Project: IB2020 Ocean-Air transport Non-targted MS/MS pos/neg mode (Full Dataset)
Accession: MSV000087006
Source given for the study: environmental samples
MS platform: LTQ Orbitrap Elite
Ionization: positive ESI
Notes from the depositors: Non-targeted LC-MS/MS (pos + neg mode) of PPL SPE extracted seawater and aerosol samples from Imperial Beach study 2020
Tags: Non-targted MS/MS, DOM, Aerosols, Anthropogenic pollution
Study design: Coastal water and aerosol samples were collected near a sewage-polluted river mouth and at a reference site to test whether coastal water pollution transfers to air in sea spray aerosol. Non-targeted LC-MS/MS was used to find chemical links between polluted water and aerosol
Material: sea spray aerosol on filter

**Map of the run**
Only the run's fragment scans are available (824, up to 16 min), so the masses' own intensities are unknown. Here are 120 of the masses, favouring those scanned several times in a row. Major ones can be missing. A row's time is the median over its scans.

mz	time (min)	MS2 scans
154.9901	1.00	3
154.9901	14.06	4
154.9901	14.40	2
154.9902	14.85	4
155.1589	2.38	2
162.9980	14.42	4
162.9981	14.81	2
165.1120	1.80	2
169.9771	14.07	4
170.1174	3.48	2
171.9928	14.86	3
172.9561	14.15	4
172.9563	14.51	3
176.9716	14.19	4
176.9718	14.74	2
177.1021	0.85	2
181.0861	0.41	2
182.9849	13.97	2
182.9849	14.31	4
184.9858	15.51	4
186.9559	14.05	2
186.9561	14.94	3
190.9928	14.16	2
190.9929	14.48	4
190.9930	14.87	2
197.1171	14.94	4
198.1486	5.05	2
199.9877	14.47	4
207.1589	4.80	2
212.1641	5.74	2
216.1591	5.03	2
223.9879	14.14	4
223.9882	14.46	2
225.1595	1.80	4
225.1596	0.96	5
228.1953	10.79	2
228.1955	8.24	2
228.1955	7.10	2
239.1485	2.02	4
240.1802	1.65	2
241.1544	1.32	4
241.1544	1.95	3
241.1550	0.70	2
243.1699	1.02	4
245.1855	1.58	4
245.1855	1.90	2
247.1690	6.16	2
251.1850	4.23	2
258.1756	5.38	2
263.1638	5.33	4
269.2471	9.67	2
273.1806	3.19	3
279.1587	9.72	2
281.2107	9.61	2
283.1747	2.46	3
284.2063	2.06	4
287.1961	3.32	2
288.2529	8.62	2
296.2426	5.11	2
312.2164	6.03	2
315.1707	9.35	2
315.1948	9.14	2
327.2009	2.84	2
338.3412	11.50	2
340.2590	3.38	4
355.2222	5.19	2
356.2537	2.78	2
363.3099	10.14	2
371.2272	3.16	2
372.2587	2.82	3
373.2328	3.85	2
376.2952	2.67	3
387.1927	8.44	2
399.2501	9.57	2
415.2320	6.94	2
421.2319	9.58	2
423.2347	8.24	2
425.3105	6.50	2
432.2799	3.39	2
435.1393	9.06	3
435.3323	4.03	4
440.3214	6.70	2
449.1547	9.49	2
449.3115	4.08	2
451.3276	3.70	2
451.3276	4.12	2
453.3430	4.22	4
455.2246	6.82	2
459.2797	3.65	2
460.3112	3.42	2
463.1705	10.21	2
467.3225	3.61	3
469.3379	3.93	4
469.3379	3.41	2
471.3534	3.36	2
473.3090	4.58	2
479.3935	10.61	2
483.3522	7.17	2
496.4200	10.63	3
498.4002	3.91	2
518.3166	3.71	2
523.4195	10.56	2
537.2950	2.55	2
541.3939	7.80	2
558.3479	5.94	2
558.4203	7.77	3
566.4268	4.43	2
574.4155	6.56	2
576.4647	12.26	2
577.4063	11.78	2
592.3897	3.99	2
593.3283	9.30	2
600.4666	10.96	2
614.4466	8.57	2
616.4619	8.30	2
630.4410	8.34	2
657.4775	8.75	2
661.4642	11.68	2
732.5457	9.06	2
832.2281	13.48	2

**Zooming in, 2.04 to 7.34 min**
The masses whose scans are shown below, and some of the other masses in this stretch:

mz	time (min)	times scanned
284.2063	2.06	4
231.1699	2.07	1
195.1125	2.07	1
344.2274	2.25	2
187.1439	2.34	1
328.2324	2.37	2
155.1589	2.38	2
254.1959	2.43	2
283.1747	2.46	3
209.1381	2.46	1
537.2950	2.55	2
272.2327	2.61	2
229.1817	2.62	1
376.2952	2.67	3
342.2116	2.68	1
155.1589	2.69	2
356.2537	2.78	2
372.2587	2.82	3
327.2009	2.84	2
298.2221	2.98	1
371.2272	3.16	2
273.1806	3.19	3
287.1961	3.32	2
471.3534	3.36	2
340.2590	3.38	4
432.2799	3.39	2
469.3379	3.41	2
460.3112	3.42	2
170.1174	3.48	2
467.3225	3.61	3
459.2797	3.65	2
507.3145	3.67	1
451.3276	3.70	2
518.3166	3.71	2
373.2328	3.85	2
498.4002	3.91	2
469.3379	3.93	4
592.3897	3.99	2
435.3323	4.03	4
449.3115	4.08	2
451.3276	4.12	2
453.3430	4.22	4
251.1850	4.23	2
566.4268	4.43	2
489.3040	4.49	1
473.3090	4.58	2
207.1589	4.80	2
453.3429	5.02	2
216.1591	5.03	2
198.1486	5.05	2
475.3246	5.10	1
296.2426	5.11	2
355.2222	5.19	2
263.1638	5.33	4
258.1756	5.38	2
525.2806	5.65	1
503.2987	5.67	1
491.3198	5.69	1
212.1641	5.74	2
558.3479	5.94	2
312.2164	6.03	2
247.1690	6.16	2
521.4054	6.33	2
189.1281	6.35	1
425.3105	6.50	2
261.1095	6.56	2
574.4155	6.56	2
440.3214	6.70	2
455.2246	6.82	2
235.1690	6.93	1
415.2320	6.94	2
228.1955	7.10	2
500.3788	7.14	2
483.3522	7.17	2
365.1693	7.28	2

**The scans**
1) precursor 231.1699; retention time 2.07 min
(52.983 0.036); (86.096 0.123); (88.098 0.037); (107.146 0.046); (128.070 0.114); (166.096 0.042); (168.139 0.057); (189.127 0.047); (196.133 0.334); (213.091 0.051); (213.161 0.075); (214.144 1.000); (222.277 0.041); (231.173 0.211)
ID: Ion C11H23N2O3+, likely [M+H]+ of C11H22N2O3; structure open.
Assigned peaks: 86.096: C5H12N+; 128.070: C6H10NO2+; 196.133: C11H18NO2+; 214.144: C11H20NO3+
Ranked candidates for C11H22N2O3 [M+H]+: NCCCCCNC(=O)CCCCC(=O)O (in silico) (15%); NCCCCNC(=O)CCCCCC(=O)O (in silico) (5%); something else (80%)

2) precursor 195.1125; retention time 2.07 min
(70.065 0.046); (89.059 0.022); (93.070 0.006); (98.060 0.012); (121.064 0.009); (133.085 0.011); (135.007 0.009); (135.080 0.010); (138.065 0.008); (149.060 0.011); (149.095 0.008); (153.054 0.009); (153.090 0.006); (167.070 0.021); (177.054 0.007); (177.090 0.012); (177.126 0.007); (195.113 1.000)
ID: Ion formula probably C10H15N2O2+.
Assigned peaks: 70.065: C4H8N+; 93.070: C7H9+; 98.060: C5H8NO+; 121.064: C8H9O+; 135.080: C9H11O+; 149.060: C9H9O2+; 153.090: C9H13O2+; 195.113: C10H15N2O2+ precursor
Ranked candidates: O=C1C2CCCN2C(=O)C2CCCN12 as [M+H]+ (41%); C=CCC1NC(=O)C2CCCN2C1=O as [M+H]+ (4%); Pro-Pro, O=C(O)C1CCCN1C(=O)C1CCCN1 as [M+H-H2O]+ (3%); something else (52%)

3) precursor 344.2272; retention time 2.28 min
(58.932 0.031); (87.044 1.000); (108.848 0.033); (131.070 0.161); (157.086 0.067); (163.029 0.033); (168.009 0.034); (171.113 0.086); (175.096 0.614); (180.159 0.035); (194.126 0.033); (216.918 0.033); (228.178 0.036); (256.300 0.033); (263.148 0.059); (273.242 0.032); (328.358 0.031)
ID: [M+NH4]+ of C14H30O8; best candidate, uncertain: heptaethylene glycol, OCCOCCOCCOCCOCCOCCOCCO.
Assigned peaks: 87.044: C4H7O2+; 131.070: C6H11O3+; 157.086: C8H13O3+; 175.096: C8H15O4+; 263.148: C12H23O6+
Ranked candidates for C14H30O8 [M+NH4]+: heptaethylene glycol, OCCOCCOCCOCCOCCOCCOCCO (65%); something else (35%)

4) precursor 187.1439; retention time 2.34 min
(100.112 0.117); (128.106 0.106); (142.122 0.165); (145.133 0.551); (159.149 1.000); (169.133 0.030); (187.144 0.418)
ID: [M+H]+ of C9H18N2O2; best candidate, uncertain: N-(6-formamidohexyl)acetamide, CC(=O)NCCCCCCNC=O.
Assigned peaks: 100.112: C6H14N+; 128.106: C7H14NO+; 142.122: C8H16NO+; 145.133: C7H17N2O+; 159.149: C8H19N2O+; 187.144: C9H19N2O2+ precursor
Ranked candidates for C9H18N2O2 [M+H]+: N-(6-formamidohexyl)acetamide, CC(=O)NCCCCCCNC=O (65%); something else (35%)

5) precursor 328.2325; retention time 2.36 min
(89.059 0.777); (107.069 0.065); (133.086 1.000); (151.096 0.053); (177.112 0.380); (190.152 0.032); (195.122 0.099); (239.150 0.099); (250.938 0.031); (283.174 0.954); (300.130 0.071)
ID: [M+NH4]+ of C14H30O7; best candidate, uncertain: CCOCCOCCOCCOCCOCCOCCO. Likely class: Organooxygen compounds.
Assigned peaks: 89.059: C4H9O2+; 107.069: C4H11O3+; 133.086: C6H13O3+; 151.096: C6H15O4+; 177.112: C8H17O4+; 195.122: C8H19O5+; 283.174: C12H27O7+
Ranked candidates for C14H30O7 [M+NH4]+: CCOCCOCCOCCOCCOCCOCCO (62%); something else (38%)

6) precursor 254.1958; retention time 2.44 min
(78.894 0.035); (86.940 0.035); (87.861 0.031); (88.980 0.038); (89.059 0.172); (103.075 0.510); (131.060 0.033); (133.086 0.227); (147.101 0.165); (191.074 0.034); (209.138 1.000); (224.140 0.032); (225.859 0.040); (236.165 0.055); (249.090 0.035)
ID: Ion C11H28NO5+, likely [M+NH4]+ of C11H24O5; structure open. Likely class: Organooxygen compounds.
Assigned peaks: 89.059: C4H9O2+; 103.075: C5H11O2+; 133.086: C6H13O3+; 209.138: C9H21O5+
Ranked candidates for C11H24O5 [M+NH4]+: 1-[2-[2-(2-ethoxyethoxy)ethoxy]ethoxy]-2-methoxyethane, CCOCCOCCOCCOCCOC (21%); something else (79%)

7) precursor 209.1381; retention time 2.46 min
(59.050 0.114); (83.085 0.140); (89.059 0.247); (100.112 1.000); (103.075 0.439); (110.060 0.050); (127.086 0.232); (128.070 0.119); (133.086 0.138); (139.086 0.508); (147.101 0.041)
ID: The ion is C9H21O5+.

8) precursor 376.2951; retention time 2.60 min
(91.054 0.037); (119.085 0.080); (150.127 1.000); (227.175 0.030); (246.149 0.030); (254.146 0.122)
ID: Ion C22H38N3O2+, likely [M+H]+ of C22H37N3O2; structure open.
Assigned peaks: 119.085: C9H11+; 150.127: C10H16N+

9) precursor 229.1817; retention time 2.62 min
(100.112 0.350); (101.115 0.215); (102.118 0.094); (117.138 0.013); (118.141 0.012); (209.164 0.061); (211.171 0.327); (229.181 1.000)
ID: Ion formula probably C12H23N2O2+. The selected precursor is its M+2 isotope peak.

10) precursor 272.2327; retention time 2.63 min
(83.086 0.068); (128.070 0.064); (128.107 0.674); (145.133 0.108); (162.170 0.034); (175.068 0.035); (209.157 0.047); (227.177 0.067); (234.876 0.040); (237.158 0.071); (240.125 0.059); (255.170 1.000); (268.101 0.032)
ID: By mass alone: 145.133 C7H17N2O+, 128.107 C7H14NO+, 128.070 C6H10NO2+, 83.086 C6H11+.

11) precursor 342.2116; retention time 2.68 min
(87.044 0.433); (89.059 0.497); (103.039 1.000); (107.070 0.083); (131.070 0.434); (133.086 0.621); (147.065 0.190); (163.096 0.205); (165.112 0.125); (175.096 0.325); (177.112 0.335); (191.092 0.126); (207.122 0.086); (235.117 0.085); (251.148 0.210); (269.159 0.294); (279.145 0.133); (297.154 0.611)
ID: Tentatively CCOC(=O)COCCOCCOCCOCCOCCO or a related isomer (C14H28O8, [M+NH4]+).
Assigned peaks: 87.044: C4H7O2+; 89.059: C4H9O2+; 103.039: C4H7O3+; 107.070: C4H11O3+; 131.070: C6H11O3+; 133.086: C6H13O3+; 147.065: C6H11O4+; 163.096: C7H15O4+; 165.112: C7H17O4+; 175.096: C8H15O4+; 177.112: C8H17O4+; 207.122: C9H19O5+; 251.148: C11H23O6+; 269.159: C11H25O7+; 297.154: C12H25O8+
Ranked candidates for C14H28O8 [M+NH4]+: CCOC(=O)COCCOCCOCCOCCOCCO (42%); something else (58%)

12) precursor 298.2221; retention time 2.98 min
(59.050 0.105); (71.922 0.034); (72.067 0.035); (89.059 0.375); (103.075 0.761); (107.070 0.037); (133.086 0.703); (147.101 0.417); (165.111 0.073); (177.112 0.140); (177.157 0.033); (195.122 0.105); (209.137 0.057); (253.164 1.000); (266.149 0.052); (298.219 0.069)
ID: Ion formula probably C13H32NO6+.
Assigned peaks: 59.050: C3H7O+; 89.059: C4H9O2+; 103.075: C5H11O2+; 133.086: C6H13O3+; 147.101: C7H15O3+; 195.122: C8H19O5+; 209.137: C9H21O5+; 253.164: C11H25O6+; 298.219: C13H32NO6+ precursor

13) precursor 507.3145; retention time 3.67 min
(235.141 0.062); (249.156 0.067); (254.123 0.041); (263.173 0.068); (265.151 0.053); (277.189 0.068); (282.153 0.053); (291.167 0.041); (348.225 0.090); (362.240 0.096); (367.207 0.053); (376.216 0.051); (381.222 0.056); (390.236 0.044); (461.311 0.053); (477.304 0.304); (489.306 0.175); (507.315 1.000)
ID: Mass differences fit CH2O to 477.304.

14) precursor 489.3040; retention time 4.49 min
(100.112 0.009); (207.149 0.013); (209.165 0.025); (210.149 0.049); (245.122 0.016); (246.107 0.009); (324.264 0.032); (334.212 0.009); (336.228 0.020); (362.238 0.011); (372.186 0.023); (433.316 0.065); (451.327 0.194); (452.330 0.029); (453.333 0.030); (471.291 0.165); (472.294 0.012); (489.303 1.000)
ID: The ion is C24H42N4NaO5+. This ion alone may not settle the call.

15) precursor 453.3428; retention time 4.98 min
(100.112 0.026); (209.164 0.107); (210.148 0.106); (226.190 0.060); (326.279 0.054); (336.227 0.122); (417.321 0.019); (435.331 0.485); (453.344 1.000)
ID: [M+H]+ of C24H44N4O4; best candidate, uncertain: O=C1CCCCC(=O)NCCCCCCNC(=O)CCCCC(=O)NCCCCCCN1.
Assigned peaks: 100.112: C6H14N+; 209.164: C12H21N2O+; 210.148: C12H20NO2+; 226.190: C12H24N3O+; 326.279: C18H36N3O2+; 336.227: C18H30N3O3+; 435.331: C24H43N4O3+; 453.344: C24H45N4O4+ precursor
Ranked candidates for C24H44N4O4 [M+H]+: O=C1CCCCC(=O)NCCCCCCNC(=O)CCCCC(=O)NCCCCCCN1 (64%); O=C1CCCCCNC(=O)CCCCCNC(=O)CCCCCNC(=O)CCCCCN1 (8%); something else (28%)

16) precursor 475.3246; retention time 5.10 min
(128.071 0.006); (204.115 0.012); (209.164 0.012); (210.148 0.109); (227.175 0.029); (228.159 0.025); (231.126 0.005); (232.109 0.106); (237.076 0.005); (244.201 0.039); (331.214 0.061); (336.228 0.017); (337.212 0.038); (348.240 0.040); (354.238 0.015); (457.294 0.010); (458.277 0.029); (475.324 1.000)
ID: Comes out with scan 15, and together they fit one molecule, C24H44N4O4, as [M+H]+ there and [M+Na]+ here. [M+Na]+ of C24H44N4O4; best candidate, uncertain: O=C1CCCCC(=O)NCCCCCCNC(=O)CCCCC(=O)NCCCCCCN1. This ion alone may not settle the call.
Assigned peaks: 128.071: C6H10NO2+; 204.115: C13H16O2+•; 209.164: C12H21N2O+; 210.148: C12H20NO2+; 227.175: C12H23N2O2+; 228.159: C12H22NO3+; 244.201: C12H26N3O2+; 337.212: C18H29N2O4+; 354.238: C18H32N3O4+; 475.324: C24H44N4NaO4+ precursor

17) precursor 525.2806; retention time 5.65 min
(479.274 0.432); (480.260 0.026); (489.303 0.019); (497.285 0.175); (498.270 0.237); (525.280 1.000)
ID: Mass differences fit HCN to 498.270, CO to 497.285, CH2O2 to 479.274.

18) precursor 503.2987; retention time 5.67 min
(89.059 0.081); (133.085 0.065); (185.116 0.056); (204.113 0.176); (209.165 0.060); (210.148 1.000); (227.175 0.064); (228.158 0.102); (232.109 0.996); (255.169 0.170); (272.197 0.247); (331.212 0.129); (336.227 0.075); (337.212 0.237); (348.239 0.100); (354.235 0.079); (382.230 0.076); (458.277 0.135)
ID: Mass differences fit CH3NO to 458.277. By mass alone: 133.085 C6H13O3+, 89.059 C4H9O2+.

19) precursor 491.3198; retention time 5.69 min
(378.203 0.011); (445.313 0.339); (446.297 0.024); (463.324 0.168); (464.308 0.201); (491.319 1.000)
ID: Tentative formulas, best first: C24H44N4NaO5+ 0.16. Mass differences fit HCN to 464.308, CO to 463.324, CH2O2 to 445.313.

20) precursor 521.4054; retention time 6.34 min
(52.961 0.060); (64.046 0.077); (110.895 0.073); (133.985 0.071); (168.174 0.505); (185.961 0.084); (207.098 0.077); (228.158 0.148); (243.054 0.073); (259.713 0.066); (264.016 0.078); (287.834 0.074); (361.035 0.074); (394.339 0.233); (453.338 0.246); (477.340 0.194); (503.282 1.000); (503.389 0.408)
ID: The ion is C29H53N4O4+. A better scan would help confirm this.

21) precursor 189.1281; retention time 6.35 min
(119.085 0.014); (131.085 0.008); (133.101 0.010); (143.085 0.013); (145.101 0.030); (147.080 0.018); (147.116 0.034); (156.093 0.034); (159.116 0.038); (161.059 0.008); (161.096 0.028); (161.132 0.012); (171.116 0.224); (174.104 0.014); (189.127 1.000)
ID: Mass differences fit H2O to 171.116, C2H4 to 161.096, CH2O to 159.116, C2H2O to 147.116. By mass alone: 171.116 C13H15+, 161.132 C12H17+, 159.116 C12H15+, 147.116 C11H15+, 145.101 C11H13+, 143.085 C11H11+, 119.085 C9H11+.

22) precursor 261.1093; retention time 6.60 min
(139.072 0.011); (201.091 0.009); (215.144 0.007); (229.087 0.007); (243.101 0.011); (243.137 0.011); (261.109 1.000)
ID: Ion formula probably C13H18NaO4+. A better scan would help confirm this.

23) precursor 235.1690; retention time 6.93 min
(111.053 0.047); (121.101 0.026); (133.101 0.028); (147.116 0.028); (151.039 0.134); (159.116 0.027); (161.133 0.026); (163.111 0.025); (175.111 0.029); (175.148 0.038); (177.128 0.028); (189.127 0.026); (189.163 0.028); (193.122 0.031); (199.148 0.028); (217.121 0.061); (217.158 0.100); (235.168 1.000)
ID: Ion C15H23O2+, likely [M+H]+ of C15H22O2; structure open.
Assigned peaks: 121.101: C9H13+; 133.101: C10H13+; 147.116: C11H15+; 159.116: C12H15+; 161.133: C12H17+; 163.111: C11H15O+; 175.111: C12H15O+; 175.148: C13H19+; 177.128: C12H17O+; 189.127: C13H17O+; 189.163: C14H21+; 193.122: C12H17O2+; 199.148: C15H19+; 217.158: C15H21O+; 235.168: C15H23O2+ precursor
Ranked candidates for C15H22O2 [M+H]+: Valerenic acid, CC(=CC1CCC(C)C2CCC(C)=C12)C(=O)O (46%); CC1CCC2C(C(=O)O)=CC3CC(C)(C)CC132 (4%); something else (50%)

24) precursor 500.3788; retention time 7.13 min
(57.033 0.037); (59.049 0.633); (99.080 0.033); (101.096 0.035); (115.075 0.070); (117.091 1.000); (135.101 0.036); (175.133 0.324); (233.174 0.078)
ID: [M+NH4]+ of C24H50O9, probably PPG (8), CC(O)COC(C)COC(C)COC(C)COC(C)COC(C)COC(C)COC(C)CO.
Assigned peaks: 59.049: C3H7O+; 115.075: C6H11O2+; 117.091: C6H13O2+; 175.133: C9H19O3+; 233.174: C12H25O4+
Ranked candidates for C24H50O9 [M+NH4]+: PPG (8), CC(O)COC(C)COC(C)COC(C)COC(C)COC(C)COC(C)COC(C)CO (72%); CC(O)COC(C)COC(C)COC(C)COCC(C)OCC(C)OCC(C)OCC(C)O (6%); something else (22%)

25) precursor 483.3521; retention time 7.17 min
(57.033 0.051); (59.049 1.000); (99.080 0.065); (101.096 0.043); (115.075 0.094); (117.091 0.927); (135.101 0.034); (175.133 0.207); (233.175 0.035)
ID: Appears at about the same time as scan 24, and together they fit one molecule, C24H50O9, as [M+NH4]+ there and [M+H]+ here. Neutral formula C24H50O9 ([M+H]+); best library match PPG (8), SMILES CC(O)COC(C)COC(C)COC(C)COC(C)COC(C)COC(C)COC(C)CO.
Assigned peaks: 57.033: C3H5O+; 59.049: C3H7O+; 99.080: C6H11O+; 101.096: C6H13O+; 115.075: C6H11O2+; 117.091: C6H13O2+; 175.133: C9H19O3+

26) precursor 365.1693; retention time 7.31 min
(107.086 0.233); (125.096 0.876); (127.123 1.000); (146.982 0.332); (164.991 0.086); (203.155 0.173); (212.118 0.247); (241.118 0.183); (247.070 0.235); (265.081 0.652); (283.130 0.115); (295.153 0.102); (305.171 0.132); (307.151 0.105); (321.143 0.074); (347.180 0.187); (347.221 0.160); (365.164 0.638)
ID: Ion C14H31NaO7P+, likely [M+Na]+ of C14H31O7P; structure open. A better scan would help confirm this.
Assigned peaks: 107.086: C8H11+; 125.096: C8H13O+; 146.982: C2H5NaO4P+; 164.991: C2H7NaO5P+; 241.118: C9H22O5P+; 247.070: C8H17NaO5P+; 265.081: C8H19NaO6P+; 283.130: C11H24O6P+; 321.143: C12H27NaO6P+
Ranked candidates for C14H31O7P [M+Na]+: bis(2-butoxyethyl) 2-hydroxyethyl phosphate, CCCCOCCOP(=O)(OCCO)OCCOCCCC (35%); something else (65%)

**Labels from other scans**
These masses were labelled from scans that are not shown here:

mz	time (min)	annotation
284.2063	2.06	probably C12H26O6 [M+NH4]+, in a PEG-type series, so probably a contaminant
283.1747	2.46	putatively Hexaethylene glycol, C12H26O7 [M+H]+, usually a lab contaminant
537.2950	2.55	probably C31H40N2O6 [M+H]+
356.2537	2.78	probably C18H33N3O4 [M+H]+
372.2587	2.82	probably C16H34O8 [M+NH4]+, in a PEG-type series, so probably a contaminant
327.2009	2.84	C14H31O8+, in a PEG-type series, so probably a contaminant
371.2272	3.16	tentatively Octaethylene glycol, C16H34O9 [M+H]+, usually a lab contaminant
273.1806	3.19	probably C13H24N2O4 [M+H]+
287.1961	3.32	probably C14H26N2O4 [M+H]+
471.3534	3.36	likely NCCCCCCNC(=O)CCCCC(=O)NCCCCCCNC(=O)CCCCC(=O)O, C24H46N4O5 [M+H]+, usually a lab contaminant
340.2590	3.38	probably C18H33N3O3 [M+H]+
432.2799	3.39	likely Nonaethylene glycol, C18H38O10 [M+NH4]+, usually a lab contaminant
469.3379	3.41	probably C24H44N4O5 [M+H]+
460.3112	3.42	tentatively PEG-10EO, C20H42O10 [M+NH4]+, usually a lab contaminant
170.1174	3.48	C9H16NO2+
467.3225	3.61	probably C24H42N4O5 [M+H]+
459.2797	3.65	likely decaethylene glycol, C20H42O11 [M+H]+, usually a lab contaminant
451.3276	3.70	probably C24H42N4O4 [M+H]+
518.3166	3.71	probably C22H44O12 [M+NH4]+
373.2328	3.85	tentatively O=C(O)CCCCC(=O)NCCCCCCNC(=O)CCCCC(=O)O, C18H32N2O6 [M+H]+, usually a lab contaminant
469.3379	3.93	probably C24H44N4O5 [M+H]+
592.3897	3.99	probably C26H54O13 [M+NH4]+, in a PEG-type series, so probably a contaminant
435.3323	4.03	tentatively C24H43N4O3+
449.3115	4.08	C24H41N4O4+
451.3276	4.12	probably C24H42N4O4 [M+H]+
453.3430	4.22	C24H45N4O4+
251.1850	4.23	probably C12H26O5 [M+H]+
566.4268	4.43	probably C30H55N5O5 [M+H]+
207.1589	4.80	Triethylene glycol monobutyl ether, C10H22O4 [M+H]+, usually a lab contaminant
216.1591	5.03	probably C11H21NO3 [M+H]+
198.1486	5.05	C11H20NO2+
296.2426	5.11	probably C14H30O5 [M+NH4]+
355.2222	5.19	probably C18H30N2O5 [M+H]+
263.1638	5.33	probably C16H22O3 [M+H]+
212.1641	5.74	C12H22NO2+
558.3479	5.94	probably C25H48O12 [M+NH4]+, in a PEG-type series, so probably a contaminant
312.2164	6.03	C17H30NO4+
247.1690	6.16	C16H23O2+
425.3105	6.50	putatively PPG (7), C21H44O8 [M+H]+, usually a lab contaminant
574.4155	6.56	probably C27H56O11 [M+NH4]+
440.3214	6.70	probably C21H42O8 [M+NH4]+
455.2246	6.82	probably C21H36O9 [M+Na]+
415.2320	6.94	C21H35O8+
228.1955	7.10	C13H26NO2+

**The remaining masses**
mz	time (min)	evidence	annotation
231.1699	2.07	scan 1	probably C11H22N2O3 [M+H]+
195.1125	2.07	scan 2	tentatively C10H15N2O2+
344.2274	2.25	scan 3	tentatively heptaethylene glycol, C14H30O8 [M+NH4]+, usually a lab contaminant
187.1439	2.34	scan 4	tentatively N-(6-formamidohexyl)acetamide, C9H18N2O2 [M+H]+
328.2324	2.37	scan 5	tentatively CCOCCOCCOCCOCCOCCOCCO, C14H30O7 [M+NH4]+, usually a lab contaminant
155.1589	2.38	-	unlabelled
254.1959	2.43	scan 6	probably C11H24O5 [M+NH4]+
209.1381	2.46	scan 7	probably C9H21O5+
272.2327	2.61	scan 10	unlabelled
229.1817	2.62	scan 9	perhaps an isotope peak of C12H23N2O2+
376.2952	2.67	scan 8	probably C22H37N3O2 [M+H]+
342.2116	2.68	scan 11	tentatively CCOC(=O)COCCOCCOCCOCCOCCO or an isomer, C14H28O8 [M+NH4]+, usually a lab contaminant
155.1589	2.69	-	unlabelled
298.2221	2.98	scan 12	tentatively C13H32NO6+
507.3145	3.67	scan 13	unlabelled
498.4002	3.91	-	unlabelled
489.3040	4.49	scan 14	probably C24H42N4NaO5+
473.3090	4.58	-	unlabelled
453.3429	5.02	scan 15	tentatively O=C1CCCCC(=O)NCCCCCCNC(=O)CCCCC(=O)NCCCCCCN1, C24H44N4O4 [M+H]+, usually a lab contaminant
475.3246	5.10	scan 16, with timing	probably [M+Na]+ of the molecule that gives 453.3429 (tentatively O=C1CCCCC(=O)NCCCCCCNC(=O)CCCCC(=O)NCCCCCCN1), usually a lab contaminant
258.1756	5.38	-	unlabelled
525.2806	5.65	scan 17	unlabelled
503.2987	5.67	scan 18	unlabelled
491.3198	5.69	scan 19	unlabelled
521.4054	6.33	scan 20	probably C29H53N4O4+
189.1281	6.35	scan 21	unlabelled
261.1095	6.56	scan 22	tentatively C13H18NaO4+
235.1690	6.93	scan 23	probably C15H22O2 [M+H]+
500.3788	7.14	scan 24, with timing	probably [M+NH4]+ of the molecule that gives 483.3522 (putatively PPG (8)), usually a lab contaminant
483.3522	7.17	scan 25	putatively PPG (8), C24H50O9 [M+H]+, usually a lab contaminant
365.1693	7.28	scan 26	probably C14H31O7P [M+Na]+

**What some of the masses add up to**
- At 5.02 min, 2 masses probably come from one molecule, tentatively O=C1CCCCC(=O)NCCCCCCNC(=O)CCCCC(=O)NCCCCCCN1 (C24H44N4O4), usually a lab contaminant: 453.3429 [M+H]+ and 475.3246 [M+Na]+.
- At 7.17 min, 2 masses probably come from one molecule, putatively PPG (8) (C24H50O9), usually a lab contaminant: 483.3522 [M+H]+ and 500.3788 [M+NH4]+.